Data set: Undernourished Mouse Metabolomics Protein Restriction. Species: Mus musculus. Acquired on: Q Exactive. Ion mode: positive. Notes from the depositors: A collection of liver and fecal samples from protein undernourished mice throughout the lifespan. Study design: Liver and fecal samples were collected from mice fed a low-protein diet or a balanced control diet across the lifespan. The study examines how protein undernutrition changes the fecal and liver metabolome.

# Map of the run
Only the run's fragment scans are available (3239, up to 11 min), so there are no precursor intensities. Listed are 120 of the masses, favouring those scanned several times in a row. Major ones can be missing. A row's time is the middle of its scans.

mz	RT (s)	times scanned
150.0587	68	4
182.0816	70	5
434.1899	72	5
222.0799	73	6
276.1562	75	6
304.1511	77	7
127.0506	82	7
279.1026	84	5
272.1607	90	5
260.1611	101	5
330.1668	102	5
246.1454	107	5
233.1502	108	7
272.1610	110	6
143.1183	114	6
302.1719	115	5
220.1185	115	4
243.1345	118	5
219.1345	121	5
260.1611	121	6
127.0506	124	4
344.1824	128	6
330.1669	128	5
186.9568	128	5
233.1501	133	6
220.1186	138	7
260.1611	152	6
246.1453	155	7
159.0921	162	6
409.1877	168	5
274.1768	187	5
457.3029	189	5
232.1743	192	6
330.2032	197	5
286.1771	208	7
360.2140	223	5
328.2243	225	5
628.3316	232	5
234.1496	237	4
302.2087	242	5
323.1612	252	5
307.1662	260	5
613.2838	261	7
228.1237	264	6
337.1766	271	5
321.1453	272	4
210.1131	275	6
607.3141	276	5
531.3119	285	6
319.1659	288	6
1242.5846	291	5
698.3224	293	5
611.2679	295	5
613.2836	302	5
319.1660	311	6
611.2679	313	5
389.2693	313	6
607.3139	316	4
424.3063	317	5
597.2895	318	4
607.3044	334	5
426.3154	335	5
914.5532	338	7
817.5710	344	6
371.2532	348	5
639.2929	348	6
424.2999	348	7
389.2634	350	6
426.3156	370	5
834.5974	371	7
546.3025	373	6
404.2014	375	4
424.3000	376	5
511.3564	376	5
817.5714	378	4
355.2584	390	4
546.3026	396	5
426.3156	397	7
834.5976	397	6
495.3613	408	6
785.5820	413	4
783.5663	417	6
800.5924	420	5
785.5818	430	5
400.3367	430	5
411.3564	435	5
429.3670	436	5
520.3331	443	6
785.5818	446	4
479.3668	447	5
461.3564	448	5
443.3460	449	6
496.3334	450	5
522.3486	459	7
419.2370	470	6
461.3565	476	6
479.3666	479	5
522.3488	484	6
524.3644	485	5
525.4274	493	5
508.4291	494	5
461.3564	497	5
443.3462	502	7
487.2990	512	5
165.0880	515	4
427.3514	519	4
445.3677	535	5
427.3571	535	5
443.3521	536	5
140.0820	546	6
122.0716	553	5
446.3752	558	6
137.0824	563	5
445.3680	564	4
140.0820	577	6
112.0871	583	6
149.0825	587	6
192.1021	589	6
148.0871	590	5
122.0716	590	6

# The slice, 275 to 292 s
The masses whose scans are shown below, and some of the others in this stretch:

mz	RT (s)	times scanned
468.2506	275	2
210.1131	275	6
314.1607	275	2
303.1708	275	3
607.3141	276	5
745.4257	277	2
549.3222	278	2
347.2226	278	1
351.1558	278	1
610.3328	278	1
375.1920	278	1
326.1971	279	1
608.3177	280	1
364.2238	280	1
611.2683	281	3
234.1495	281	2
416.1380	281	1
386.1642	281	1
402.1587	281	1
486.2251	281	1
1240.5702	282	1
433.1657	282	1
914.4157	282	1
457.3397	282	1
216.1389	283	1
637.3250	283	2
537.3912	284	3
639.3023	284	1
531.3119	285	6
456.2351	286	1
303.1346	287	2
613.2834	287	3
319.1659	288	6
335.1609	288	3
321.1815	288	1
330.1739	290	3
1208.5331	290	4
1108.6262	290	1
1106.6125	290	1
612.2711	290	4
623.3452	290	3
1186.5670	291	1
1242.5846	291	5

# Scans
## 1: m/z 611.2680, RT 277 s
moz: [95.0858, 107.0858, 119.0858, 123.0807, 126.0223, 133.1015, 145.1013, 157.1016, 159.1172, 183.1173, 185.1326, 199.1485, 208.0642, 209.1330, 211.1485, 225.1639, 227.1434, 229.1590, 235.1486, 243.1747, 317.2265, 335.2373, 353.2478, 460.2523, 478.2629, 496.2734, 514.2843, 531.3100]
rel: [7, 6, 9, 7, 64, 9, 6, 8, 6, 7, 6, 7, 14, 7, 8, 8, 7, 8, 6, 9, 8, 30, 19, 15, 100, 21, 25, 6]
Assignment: C26H47N2O10S2+; most likely C26H43NO10S2 as [M+NH4]+. No structure assigned. Likely class: Steroids and steroid derivatives.
Fragment ions:
- 531.3100 = C26H47N2O7S+ (loss of SO3)
- 514.2843 = C26H44NO7S+ (loss of H3NO3S)
- 243.1747 = C17H23O+
- 229.1590 = C16H21O+
- 227.1434 = C16H19O+
- 225.1639 = C17H21+
- 211.1485 = C16H19+
- 208.0642 = C7H14NO4S+
- 199.1485 = C15H19+
- 185.1326 = C14H17+
- 183.1173 = C14H15+
- 159.1172 = C12H15+
- 157.1016 = C12H13+
- 145.1013 = C11H13+
- 133.1015 = C10H13+
- 126.0223 = C2H8NO3S+
- 123.0807 = C8H11O+
- 119.0858 = C9H11+
- 107.0858 = C8H11+
- 95.0858 = C7H11+
Possible structures for C26H43NO10S2 [M+NH4]+ (probability):
- Taurocholenate sulfate, CC(C=CC(=O)NCCS(=O)(=O)O)C1CCC2C3C(O)CC4CC(OS(=O)(=O)O)CCC4(C)C3CC(O)C12C (0.10)
- CC(CCC(=O)NCCS(=O)(=O)O)C1CCC2C3C(OS(=O)(=O)O)CC4CC(=O)CCC4(C)C3CC(O)C12C (in silico) (0.07)
- CC(CCC(=O)NCCS(=O)(=O)O)C1CCC2C3C(O)CC4CC(=O)CCC4(C)C3CC(OS(=O)(=O)O)C12C (in silico) (0.04)
- none of these (0.79)

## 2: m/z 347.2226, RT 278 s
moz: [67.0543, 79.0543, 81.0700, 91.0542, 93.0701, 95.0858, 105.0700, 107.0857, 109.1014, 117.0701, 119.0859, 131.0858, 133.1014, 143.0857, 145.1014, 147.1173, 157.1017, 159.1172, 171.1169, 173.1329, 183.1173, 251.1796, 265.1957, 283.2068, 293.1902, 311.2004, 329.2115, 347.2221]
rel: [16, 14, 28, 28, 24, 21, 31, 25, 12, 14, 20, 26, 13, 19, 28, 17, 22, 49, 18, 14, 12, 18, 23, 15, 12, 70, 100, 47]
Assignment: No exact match. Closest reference: Gitoxigenin, CC12CCC(O)CC1CCC1C2CCC2(C)C(C3=CC(=O)OC3)C(O)CC12O ([M+H-H2O]+ 373.2373), shifted by -26.0157 (-C2H2). Ion formula C21H31O4+. The formula is firmer than the structure.
Fragment ions:
- 347.2221 = precursor
- 329.2115 = C21H29O3+ (loss of H2O)
- 311.2004 = C21H27O2+ (loss of 2 H2O)
- 293.1902 = C21H25O+ (loss of 3 H2O)
- 283.2068 = C20H27O+ (loss of CH2O2 + H2O)
- 265.1957 = C20H25+
- 183.1173 = C14H15+ (loss of C7H16O4)
- 173.1329 = C13H17+ (loss of C8H14O4)
- 171.1169 = C13H15+ (loss of C8H16O4)
- 159.1172 = C12H15+ (loss of C9H16O4)
- 157.1017 = C12H13+ (loss of C9H18O4)
- 147.1173 = C11H15+
- 145.1014 = C11H13+
- 143.0857 = C11H11+
- 133.1014 = C10H13+
- 131.0858 = C10H11+
- 119.0859 = C9H11+
- 117.0701 = C9H9+
- 109.1014 = C8H13+
- 107.0857 = C8H11+
- 105.0700 = C8H9+
- 95.0858 = C7H11+
- 93.0701 = C7H9+
- 91.0542 = C7H7+
- 81.0700 = C6H9+
- 79.0543 = C6H7+
- 67.0543 = C5H7+

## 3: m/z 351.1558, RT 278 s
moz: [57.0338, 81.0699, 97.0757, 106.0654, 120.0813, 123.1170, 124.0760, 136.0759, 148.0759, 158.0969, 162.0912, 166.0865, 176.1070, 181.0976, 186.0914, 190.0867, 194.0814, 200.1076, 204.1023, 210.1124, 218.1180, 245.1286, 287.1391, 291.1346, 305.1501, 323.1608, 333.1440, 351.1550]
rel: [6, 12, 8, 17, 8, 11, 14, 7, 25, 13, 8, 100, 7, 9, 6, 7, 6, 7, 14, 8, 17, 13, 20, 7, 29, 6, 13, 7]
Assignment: Ion formula probably C17H23N2O6+.
Fragment ions:
- 351.1550 = precursor
- 333.1440 = C17H21N2O5+ (loss of H2O)
- 323.1608 = C16H23N2O5+ (loss of CO)
- 305.1501 = C16H21N2O4+ (loss of CH2O2)
- 291.1346 = C15H19N2O4+ (loss of C2H4O2)
- 287.1391 = C16H19N2O3+ (loss of CH2O2 + H2O)
- 245.1286 = C14H17N2O2+ (loss of C3H6O4)
- 218.1180 = C13H16NO2+ (loss of C4H7NO4)
- 210.1124 = C11H16NO3+ (loss of C6H7NO3)
- 204.1023 = C12H14NO2+ (loss of C5H9NO4)
- 200.1076 = C13H14NO+ (loss of C4H9NO5)
- 194.0814 = C10H12NO3+ (loss of C7H11NO3)
- 190.0867 = C11H12NO2+ (loss of C6H11NO4)
- 186.0914 = C12H12NO+ (loss of C5H11NO5)
- 181.0976 = C9H13N2O2+ (loss of C8H10O4)
- 176.1070 = C11H14NO+ (loss of C6H9NO5)
- 166.0865 = C9H12NO2+ (loss of C8H11NO4)
- 162.0912 = C10H12NO+ (loss of C7H11NO5)
- 158.0969 = C11H12N+ (loss of C6H11NO6)
- 148.0759 = C9H10NO+
- 136.0759 = C8H10NO+
- 124.0760 = C7H10NO+
- 123.1170 = C9H15+
- 120.0813 = C8H10N+
- 106.0654 = C7H8N+
- 97.0757 = C5H9N2+
- 81.0699 = C6H9+
- 57.0338 = C3H5O+

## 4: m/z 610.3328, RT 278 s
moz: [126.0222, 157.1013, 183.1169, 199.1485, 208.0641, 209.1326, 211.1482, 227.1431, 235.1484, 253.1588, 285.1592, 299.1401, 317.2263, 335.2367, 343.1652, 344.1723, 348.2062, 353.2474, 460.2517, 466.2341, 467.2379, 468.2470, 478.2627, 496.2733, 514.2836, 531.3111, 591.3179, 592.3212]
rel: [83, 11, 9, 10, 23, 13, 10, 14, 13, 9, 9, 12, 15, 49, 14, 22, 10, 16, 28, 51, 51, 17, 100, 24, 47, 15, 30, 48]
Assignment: C33H45N4O7+; most likely C33H44N4O7 as [M+H]+. No structure assigned. Likely class: Tetrapyrroles and derivatives. The selected precursor is its M+1 isotope peak.

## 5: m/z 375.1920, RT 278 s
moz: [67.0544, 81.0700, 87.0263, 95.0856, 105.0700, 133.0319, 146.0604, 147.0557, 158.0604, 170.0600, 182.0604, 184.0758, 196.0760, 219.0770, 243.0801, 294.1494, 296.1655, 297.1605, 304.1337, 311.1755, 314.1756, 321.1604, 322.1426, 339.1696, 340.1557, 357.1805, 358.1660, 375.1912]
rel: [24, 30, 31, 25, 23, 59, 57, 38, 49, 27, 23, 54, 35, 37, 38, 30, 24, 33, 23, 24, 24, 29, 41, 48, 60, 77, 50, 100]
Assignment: Mass differences fit NH3 to 358.1660, H2O to 357.1805, H2O + NH3 to 340.1557, 2 H2O to 339.1696. Fragments with one fitting formula: 105.0700 C8H9+, 95.0856 C7H11+, 81.0700 C6H9+, 67.0544 C5H7+.

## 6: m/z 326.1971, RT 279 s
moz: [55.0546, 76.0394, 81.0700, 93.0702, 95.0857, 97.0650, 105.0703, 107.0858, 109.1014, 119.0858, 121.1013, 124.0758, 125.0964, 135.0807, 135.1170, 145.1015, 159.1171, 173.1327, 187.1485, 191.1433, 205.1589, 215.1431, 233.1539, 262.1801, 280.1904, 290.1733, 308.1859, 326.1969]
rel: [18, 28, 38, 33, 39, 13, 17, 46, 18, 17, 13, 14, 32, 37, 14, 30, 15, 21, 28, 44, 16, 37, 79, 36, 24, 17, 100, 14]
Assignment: Ion formula C17H28NO5+; adduct and structure open.
Fragment ions:
- 326.1969 = precursor
- 308.1859 = C17H26NO4+ (loss of H2O)
- 280.1904 = C16H26NO3+ (loss of CH2O2)
- 262.1801 = C16H24NO2+ (loss of CH2O2 + H2O)
- 233.1539 = C15H21O2+ (loss of C2H7NO3)
- 215.1431 = C15H19O+
- 205.1589 = C14H21O+ (loss of C3H7NO4)
- 191.1433 = C13H19O+ (loss of C4H9NO4)
- 187.1485 = C14H19+ (loss of C3H9NO5)
- 173.1327 = C13H17+ (loss of C4H11NO5)
- 159.1171 = C12H15+ (loss of C5H13NO5)
- 145.1015 = C11H13+ (loss of C6H15NO5)
- 135.1170 = C10H15+ (loss of C7H13NO5)
- 135.0807 = C9H11O+ (loss of C8H17NO4)
- 125.0964 = C8H13O+
- 124.0758 = C7H10NO+
- 121.1013 = C9H13+
- 119.0858 = C9H11+
- 109.1014 = C8H13+
- 107.0858 = C8H11+
- 105.0703 = C8H9+
- 97.0650 = C6H9O+
- 95.0857 = C7H11+
- 93.0702 = C7H9+
- 81.0700 = C6H9+
- 76.0394 = C2H6NO2+
- 55.0546 = C4H7+

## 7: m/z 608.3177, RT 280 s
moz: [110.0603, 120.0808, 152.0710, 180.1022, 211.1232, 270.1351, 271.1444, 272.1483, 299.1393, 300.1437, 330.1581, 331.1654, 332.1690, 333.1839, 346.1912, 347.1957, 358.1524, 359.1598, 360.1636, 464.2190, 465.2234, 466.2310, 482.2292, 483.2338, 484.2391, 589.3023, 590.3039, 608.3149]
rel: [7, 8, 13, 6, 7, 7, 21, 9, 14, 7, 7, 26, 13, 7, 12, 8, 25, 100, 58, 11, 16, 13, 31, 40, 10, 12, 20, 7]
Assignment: C33H43N4O7+; most likely C33H42N4O7 as [M+H]+. No structure assigned. The selected precursor is its M+1 isotope peak.

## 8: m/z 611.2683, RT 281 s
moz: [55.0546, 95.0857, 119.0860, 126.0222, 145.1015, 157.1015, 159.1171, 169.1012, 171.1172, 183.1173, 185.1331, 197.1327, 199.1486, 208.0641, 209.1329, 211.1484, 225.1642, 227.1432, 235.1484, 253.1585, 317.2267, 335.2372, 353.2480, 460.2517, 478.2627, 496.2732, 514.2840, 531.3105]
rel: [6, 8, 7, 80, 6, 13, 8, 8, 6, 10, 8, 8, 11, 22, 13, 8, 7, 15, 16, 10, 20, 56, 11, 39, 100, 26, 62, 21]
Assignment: C26H47N2O10S2+; most likely C26H43NO10S2 as [M+NH4]+. No structure assigned.
Fragment ions:
- 531.3105 = C26H47N2O7S+ (loss of SO3)
- 514.2840 = C26H44NO7S+ (loss of H3NO3S)
- 227.1432 = C16H19O+
- 225.1642 = C17H21+
- 211.1484 = C16H19+
- 208.0641 = C7H14NO4S+
- 199.1486 = C15H19+
- 197.1327 = C15H17+
- 185.1331 = C14H17+
- 183.1173 = C14H15+
- 171.1172 = C13H15+
- 169.1012 = C13H13+
- 159.1171 = C12H15+
- 157.1015 = C12H13+
- 145.1015 = C11H13+
- 126.0222 = C2H8NO3S+
- 119.0860 = C9H11+
- 95.0857 = C7H11+
- 55.0546 = C4H7+
Possible structures for C26H43NO10S2 [M+NH4]+ (probability):
- CC(CCC(=O)NCCS(=O)(=O)O)C1CCC2C3C(=O)CC4CC(OS(=O)(=O)O)CCC4(C)C3CC(O)C12C (in silico) (0.06)
- CC(CCC(=O)NCCS(=O)(=O)O)C1CCC2C3C(OS(=O)(=O)O)CC4CC(=O)CCC4(C)C3CC(O)C12C (in silico) (0.04)
- none of these (0.90)

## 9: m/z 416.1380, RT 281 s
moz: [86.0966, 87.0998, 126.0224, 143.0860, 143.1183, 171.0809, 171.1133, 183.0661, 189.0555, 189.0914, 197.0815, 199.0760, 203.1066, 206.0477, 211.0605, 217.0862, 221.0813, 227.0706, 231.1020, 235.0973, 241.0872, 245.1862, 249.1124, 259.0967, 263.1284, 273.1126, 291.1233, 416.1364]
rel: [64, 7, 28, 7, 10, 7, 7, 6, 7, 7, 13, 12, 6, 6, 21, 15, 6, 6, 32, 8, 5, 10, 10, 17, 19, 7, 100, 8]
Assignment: C18H26NO8S+; most likely C18H25NO8S as [M+H]+. No structure assigned.
Fragment ions:
- 416.1364 = precursor
- 291.1233 = C16H19O5+ (loss of C2H7NO3S)
- 273.1126 = C16H17O4+
- 263.1284 = C15H19O4+ (loss of C3H7NO4S)
- 259.0967 = C15H15O4+
- 249.1124 = C14H17O4+ (loss of C4H9NO4S)
- 241.0872 = C15H13O3+
- 235.0973 = C13H15O4+ (loss of C5H11NO4S)
- 231.1020 = C14H15O3+ (loss of C4H11NO5S)
- 227.0706 = C14H11O3+
- 221.0813 = C12H13O4+ (loss of C6H13NO4S)
- 217.0862 = C13H13O3+ (loss of C5H13NO5S)
- 211.0605 = C10H11O5+
- 206.0477 = C7H12NO4S+
- 203.1066 = C13H15O2+
- 199.0760 = C13H11O2+
- 197.0815 = C10H13O4+
- 189.0914 = C12H13O2+
- 189.0555 = C11H9O3+
- 183.0661 = C9H11O4+
- 171.0809 = C12H11O+
- 143.0860 = C11H11+
- 126.0224 = C2H8NO3S+
- 86.0966 = C5H12N+
Possible structures for C18H25NO8S [M+H]+ (probability):
- COC1=C(OC)C(=O)C(CC=C(C)CCC(=O)NCCS(=O)(=O)O)=C(C)C1=O (in silico) (0.21)
- none of these (0.79)

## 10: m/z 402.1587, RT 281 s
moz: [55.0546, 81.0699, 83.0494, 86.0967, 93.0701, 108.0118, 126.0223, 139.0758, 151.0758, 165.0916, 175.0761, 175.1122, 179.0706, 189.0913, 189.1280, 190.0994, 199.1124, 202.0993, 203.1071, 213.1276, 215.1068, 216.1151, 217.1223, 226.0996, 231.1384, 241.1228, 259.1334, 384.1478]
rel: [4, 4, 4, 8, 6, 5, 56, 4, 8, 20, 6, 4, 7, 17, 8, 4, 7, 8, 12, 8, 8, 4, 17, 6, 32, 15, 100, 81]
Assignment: C18H28NO7S+; most likely C18H27NO7S as [M+H]+. No structure assigned.
Fragment ions:
- 384.1478 = C18H26NO6S+ (loss of H2O)
- 259.1334 = C16H19O3+
- 241.1228 = C16H17O2+
- 231.1384 = C15H19O2+ (loss of C3H9NO5S)
- 217.1223 = C14H17O2+ (loss of C4H11NO5S)
- 215.1068 = C14H15O2+
- 213.1276 = C15H17O+
- 203.1071 = C13H15O2+ (loss of C5H13NO5S)
- 199.1124 = C14H15O+
- 189.1280 = C13H17O+
- 189.0913 = C12H13O2+
- 179.0706 = C10H11O3+
- 175.1122 = C12H15O+
- 175.0761 = C11H11O2+
- 165.0916 = C10H13O2+
- 151.0758 = C9H11O2+
- 139.0758 = C8H11O2+
- 126.0223 = C2H8NO3S+
- 108.0118 = C2H6NO2S+
- 93.0701 = C7H9+
- 86.0967 = C5H12N+
- 55.0546 = C4H7+
Possible structures for C18H27NO7S [M+H]+ (probability):
- CC1=C(C)C(=O)C(CCC(C)(O)CCC(=O)NCCS(=O)(=O)O)=C(C)C1=O (in silico) (0.11)
- none of these (0.89)

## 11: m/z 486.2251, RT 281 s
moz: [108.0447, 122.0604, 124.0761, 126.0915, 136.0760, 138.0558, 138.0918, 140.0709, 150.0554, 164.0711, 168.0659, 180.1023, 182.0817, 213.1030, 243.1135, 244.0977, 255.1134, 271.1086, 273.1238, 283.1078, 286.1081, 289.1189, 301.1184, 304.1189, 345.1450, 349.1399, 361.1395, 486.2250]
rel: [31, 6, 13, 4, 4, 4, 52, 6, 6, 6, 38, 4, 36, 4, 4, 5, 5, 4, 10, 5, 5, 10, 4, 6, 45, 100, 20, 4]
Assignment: Tentative formulas, best first: C25H32N3O7+ 0.31. Fragments with one fitting formula: 168.0659 C8H10NO3+, 140.0709 C7H10NO2+, 138.0918 C8H12NO+, 124.0761 C7H10NO+, 122.0604 C7H8NO+, 108.0447 C6H6NO+.

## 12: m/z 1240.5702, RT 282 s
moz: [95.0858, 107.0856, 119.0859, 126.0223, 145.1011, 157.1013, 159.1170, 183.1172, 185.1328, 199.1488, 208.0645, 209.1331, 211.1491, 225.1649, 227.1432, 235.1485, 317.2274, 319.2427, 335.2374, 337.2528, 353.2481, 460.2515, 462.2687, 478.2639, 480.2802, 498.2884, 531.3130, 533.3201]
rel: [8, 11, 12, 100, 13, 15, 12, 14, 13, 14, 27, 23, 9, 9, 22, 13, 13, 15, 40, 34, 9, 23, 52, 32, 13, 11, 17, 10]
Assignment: Fragments with one fitting formula: 159.1170 C12H15+, 157.1013 C12H13+, 145.1011 C11H13+, 119.0859 C9H11+, 107.0856 C8H11+, 95.0858 C7H11+.

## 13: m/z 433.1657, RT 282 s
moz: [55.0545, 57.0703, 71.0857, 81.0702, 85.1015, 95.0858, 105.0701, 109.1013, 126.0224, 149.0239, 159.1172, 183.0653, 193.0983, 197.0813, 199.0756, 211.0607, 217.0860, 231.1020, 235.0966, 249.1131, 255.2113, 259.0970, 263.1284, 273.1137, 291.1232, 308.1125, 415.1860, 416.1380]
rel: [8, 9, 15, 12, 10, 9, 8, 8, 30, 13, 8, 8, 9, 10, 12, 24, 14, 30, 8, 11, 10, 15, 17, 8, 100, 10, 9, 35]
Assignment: Appears at about the same time as scan 9, and together they fit one molecule, C18H25NO8S, as [M+H]+ there and [M+NH4]+ here. The ion is then C18H29N2O8S+.
Fragment ions:
- 416.1380 = C18H26NO8S+ (loss of NH3)
- 308.1125 = C15H18NO6+
- 291.1232 = C16H19O5+
- 273.1137 = C16H17O4+
- 263.1284 = C15H19O4+ (loss of C3H10N2O4S)
- 249.1131 = C14H17O4+ (loss of C4H12N2O4S)
- 235.0966 = C13H15O4+ (loss of C5H14N2O4S)
- 231.1020 = C14H15O3+
- 217.0860 = C13H13O3+
- 211.0607 = C10H11O5+
- 197.0813 = C10H13O4+
- 193.0983 = C10H13N2O2+
- 183.0653 = C9H11O4+
- 159.1172 = C12H15+
- 149.0239 = C8H5O3+
- 126.0224 = C2H8NO3S+
- 109.1013 = C8H13+
- 105.0701 = C8H9+
- 95.0858 = C7H11+
- 85.1015 = C6H13+
- 81.0702 = C6H9+
- 71.0857 = C5H11+
- 57.0703 = C4H9+
- 55.0545 = C4H7+

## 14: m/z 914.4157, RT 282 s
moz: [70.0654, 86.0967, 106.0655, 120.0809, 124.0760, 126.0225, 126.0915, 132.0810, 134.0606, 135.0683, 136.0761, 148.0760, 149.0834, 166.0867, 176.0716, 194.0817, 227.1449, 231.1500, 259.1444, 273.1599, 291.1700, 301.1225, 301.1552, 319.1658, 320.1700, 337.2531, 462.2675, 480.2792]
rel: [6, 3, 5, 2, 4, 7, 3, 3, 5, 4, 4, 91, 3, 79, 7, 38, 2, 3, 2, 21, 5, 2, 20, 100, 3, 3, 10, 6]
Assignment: Fragments with one fitting formula: 166.0867 C9H12NO2+, 70.0654 C4H8N+.

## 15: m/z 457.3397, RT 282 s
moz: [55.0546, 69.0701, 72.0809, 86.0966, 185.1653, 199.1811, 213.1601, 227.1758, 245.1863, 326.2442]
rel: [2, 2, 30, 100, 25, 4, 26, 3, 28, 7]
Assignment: C23H45N4O5+; most likely C23H44N4O5 as [M+H]+. No structure assigned.
Fragment ions:
- 326.2442 = C17H32N3O3+ (loss of C6H13NO2)
- 245.1863 = C12H25N2O3+
- 213.1601 = C11H21N2O2+
- 185.1653 = C10H21N2O+
- 86.0966 = C5H12N+
- 72.0809 = C4H10N+

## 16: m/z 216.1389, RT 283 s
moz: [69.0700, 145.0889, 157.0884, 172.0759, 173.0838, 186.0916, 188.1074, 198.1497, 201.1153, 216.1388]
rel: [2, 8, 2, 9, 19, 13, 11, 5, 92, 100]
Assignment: Ion formula C14H18NO+; adduct and structure open.
Fragment ions:
- 216.1388 = precursor
- 201.1153 = C13H15NO+•
- 188.1074 = C12H14NO+ (loss of C2H4)
- 186.0916 = C12H12NO+ (loss of C2H6)
- 173.0838 = C11H11NO+•
- 172.0759 = C11H10NO+ (loss of C3H8)

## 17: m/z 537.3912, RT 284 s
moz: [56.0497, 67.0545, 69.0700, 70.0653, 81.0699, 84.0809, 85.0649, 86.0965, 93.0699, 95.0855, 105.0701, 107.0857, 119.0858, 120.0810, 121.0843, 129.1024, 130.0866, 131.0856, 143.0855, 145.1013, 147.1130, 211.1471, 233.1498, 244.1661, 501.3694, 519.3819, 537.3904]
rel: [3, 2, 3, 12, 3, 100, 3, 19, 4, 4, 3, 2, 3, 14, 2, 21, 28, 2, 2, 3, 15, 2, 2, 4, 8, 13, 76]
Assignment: C30H53N2O6+; most likely C30H52N2O6 as [M+H]+. No structure assigned. Likely class: Steroids and steroid derivatives.
Fragment ions:
- 537.3904 = precursor
- 519.3819 = C30H51N2O5+ (loss of H2O)
- 501.3694 = C30H49N2O4+ (loss of 2 H2O)
- 147.1130 = C6H15N2O2+
- 130.0866 = C6H12NO2+
- 129.1024 = C6H13N2O+
- 120.0810 = C8H10N+
- 86.0965 = C5H12N+
- 84.0809 = C5H10N+
- 70.0653 = C4H8N+
Possible structures for C30H52N2O6 [M+H]+ (probability):
- Lys-bMCA, CC(CCC(=O)NC(CCCCN)C(=O)O)C1CCC2C3C(O)C(O)C4CC(O)CCC4(C)C3CCC12C (in silico) (0.07)
- Lys-CA, CC(CCC(=O)NC(CCCCN)C(=O)O)C1CCC2C3C(O)CC4CC(O)CCC4(C)C3CC(O)C12C (0.05)
- none of these (0.88)

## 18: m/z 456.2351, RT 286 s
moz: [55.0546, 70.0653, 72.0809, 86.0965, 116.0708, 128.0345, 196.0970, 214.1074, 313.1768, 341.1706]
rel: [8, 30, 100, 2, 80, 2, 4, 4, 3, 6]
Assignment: Tentative formulas, best first: C21H34N3O8+ 0.70. If right, neutral C21H33N3O8, [M+H]+. Under C21H34N3O8+: peaks explained: 341.1706 C16H25N2O6+, 214.1074 C10H16NO4+, 116.0708 C5H10NO2+, 72.0809 C4H10N+, 70.0653 C4H8N+, 55.0546 C4H7+.

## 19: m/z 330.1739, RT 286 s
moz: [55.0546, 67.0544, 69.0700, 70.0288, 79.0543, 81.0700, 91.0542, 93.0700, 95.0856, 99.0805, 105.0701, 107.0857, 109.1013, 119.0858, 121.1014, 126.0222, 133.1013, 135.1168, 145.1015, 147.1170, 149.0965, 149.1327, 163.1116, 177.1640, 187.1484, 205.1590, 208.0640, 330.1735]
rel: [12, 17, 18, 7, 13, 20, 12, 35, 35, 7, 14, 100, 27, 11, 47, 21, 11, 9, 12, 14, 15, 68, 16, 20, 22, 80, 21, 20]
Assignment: Formula C16H27NO4S ([M+H]+), rings plus double bonds: 4. No structure assigned.
Fragment ions:
- 330.1735 = precursor
- 208.0640 = C7H14NO4S+ (loss of C9H14)
- 205.1590 = C14H21O+ (loss of C2H7NO3S)
- 187.1484 = C14H19+
- 177.1640 = C13H21+ (loss of C3H7NO4S)
- 163.1116 = C11H15O+ (loss of C5H13NO3S)
- 149.1327 = C11H17+ (loss of C5H11NO4S)
- 149.0965 = C10H13O+ (loss of C6H15NO3S)
- 147.1170 = C11H15+ (loss of C5H13NO4S)
- 145.1015 = C11H13+
- 135.1168 = C10H15+ (loss of C6H13NO4S)
- 133.1013 = C10H13+ (loss of C6H15NO4S)
- 126.0222 = C2H8NO3S+
- 121.1014 = C9H13+
- 119.0858 = C9H11+
- 109.1013 = C8H13+
- 107.0857 = C8H11+
- 105.0701 = C8H9+
- 99.0805 = C6H11O+
- 95.0856 = C7H11+
- 93.0700 = C7H9+
- 91.0542 = C7H7+
- 81.0700 = C6H9+
- 79.0543 = C6H7+
- 70.0288 = C3H4NO+
- 69.0700 = C5H9+
- 67.0544 = C5H7+
- 55.0546 = C4H7+

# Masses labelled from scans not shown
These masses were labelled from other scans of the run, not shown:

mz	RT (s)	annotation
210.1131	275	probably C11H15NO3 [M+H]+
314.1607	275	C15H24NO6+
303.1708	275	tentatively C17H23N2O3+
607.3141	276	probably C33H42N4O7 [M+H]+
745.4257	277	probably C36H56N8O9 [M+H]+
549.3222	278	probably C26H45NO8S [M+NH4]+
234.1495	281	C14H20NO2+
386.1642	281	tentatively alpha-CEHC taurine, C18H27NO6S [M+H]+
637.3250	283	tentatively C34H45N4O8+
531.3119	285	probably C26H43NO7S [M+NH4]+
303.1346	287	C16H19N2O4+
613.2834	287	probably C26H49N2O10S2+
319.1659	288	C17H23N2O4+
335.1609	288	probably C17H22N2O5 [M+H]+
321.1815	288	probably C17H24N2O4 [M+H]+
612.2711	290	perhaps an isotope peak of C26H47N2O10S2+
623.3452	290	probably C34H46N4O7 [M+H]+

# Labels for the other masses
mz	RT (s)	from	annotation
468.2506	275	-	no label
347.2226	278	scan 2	C21H31O4+
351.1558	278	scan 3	tentatively C17H23N2O6+
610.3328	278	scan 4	perhaps an isotope peak of C33H45N4O7+
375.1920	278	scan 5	no label
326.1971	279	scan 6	C17H28NO5+
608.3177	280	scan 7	perhaps an isotope peak of C33H43N4O7+
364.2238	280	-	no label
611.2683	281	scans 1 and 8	probably C26H43NO10S2 [M+NH4]+
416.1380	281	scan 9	probably C18H25NO8S [M+H]+
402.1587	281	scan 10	probably C18H27NO7S [M+H]+
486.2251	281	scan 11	no label
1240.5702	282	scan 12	no label
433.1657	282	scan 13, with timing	probably [M+NH4]+ of the molecule that gives 416.1380 (C18H25NO8S)
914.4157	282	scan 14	no label
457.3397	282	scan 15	probably C23H44N4O5 [M+H]+
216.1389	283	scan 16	C14H18NO+
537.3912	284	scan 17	probably C30H52N2O6 [M+H]+
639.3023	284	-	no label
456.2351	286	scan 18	no label
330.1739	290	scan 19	probably C16H27NO4S [M+H]+
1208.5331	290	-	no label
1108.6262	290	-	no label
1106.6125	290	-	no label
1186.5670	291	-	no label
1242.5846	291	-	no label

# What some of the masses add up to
- At 281 s, 2 masses probably come from one molecule, C18H25NO8S: 416.1380 [M+H]+ and 433.1657 [M+NH4]+.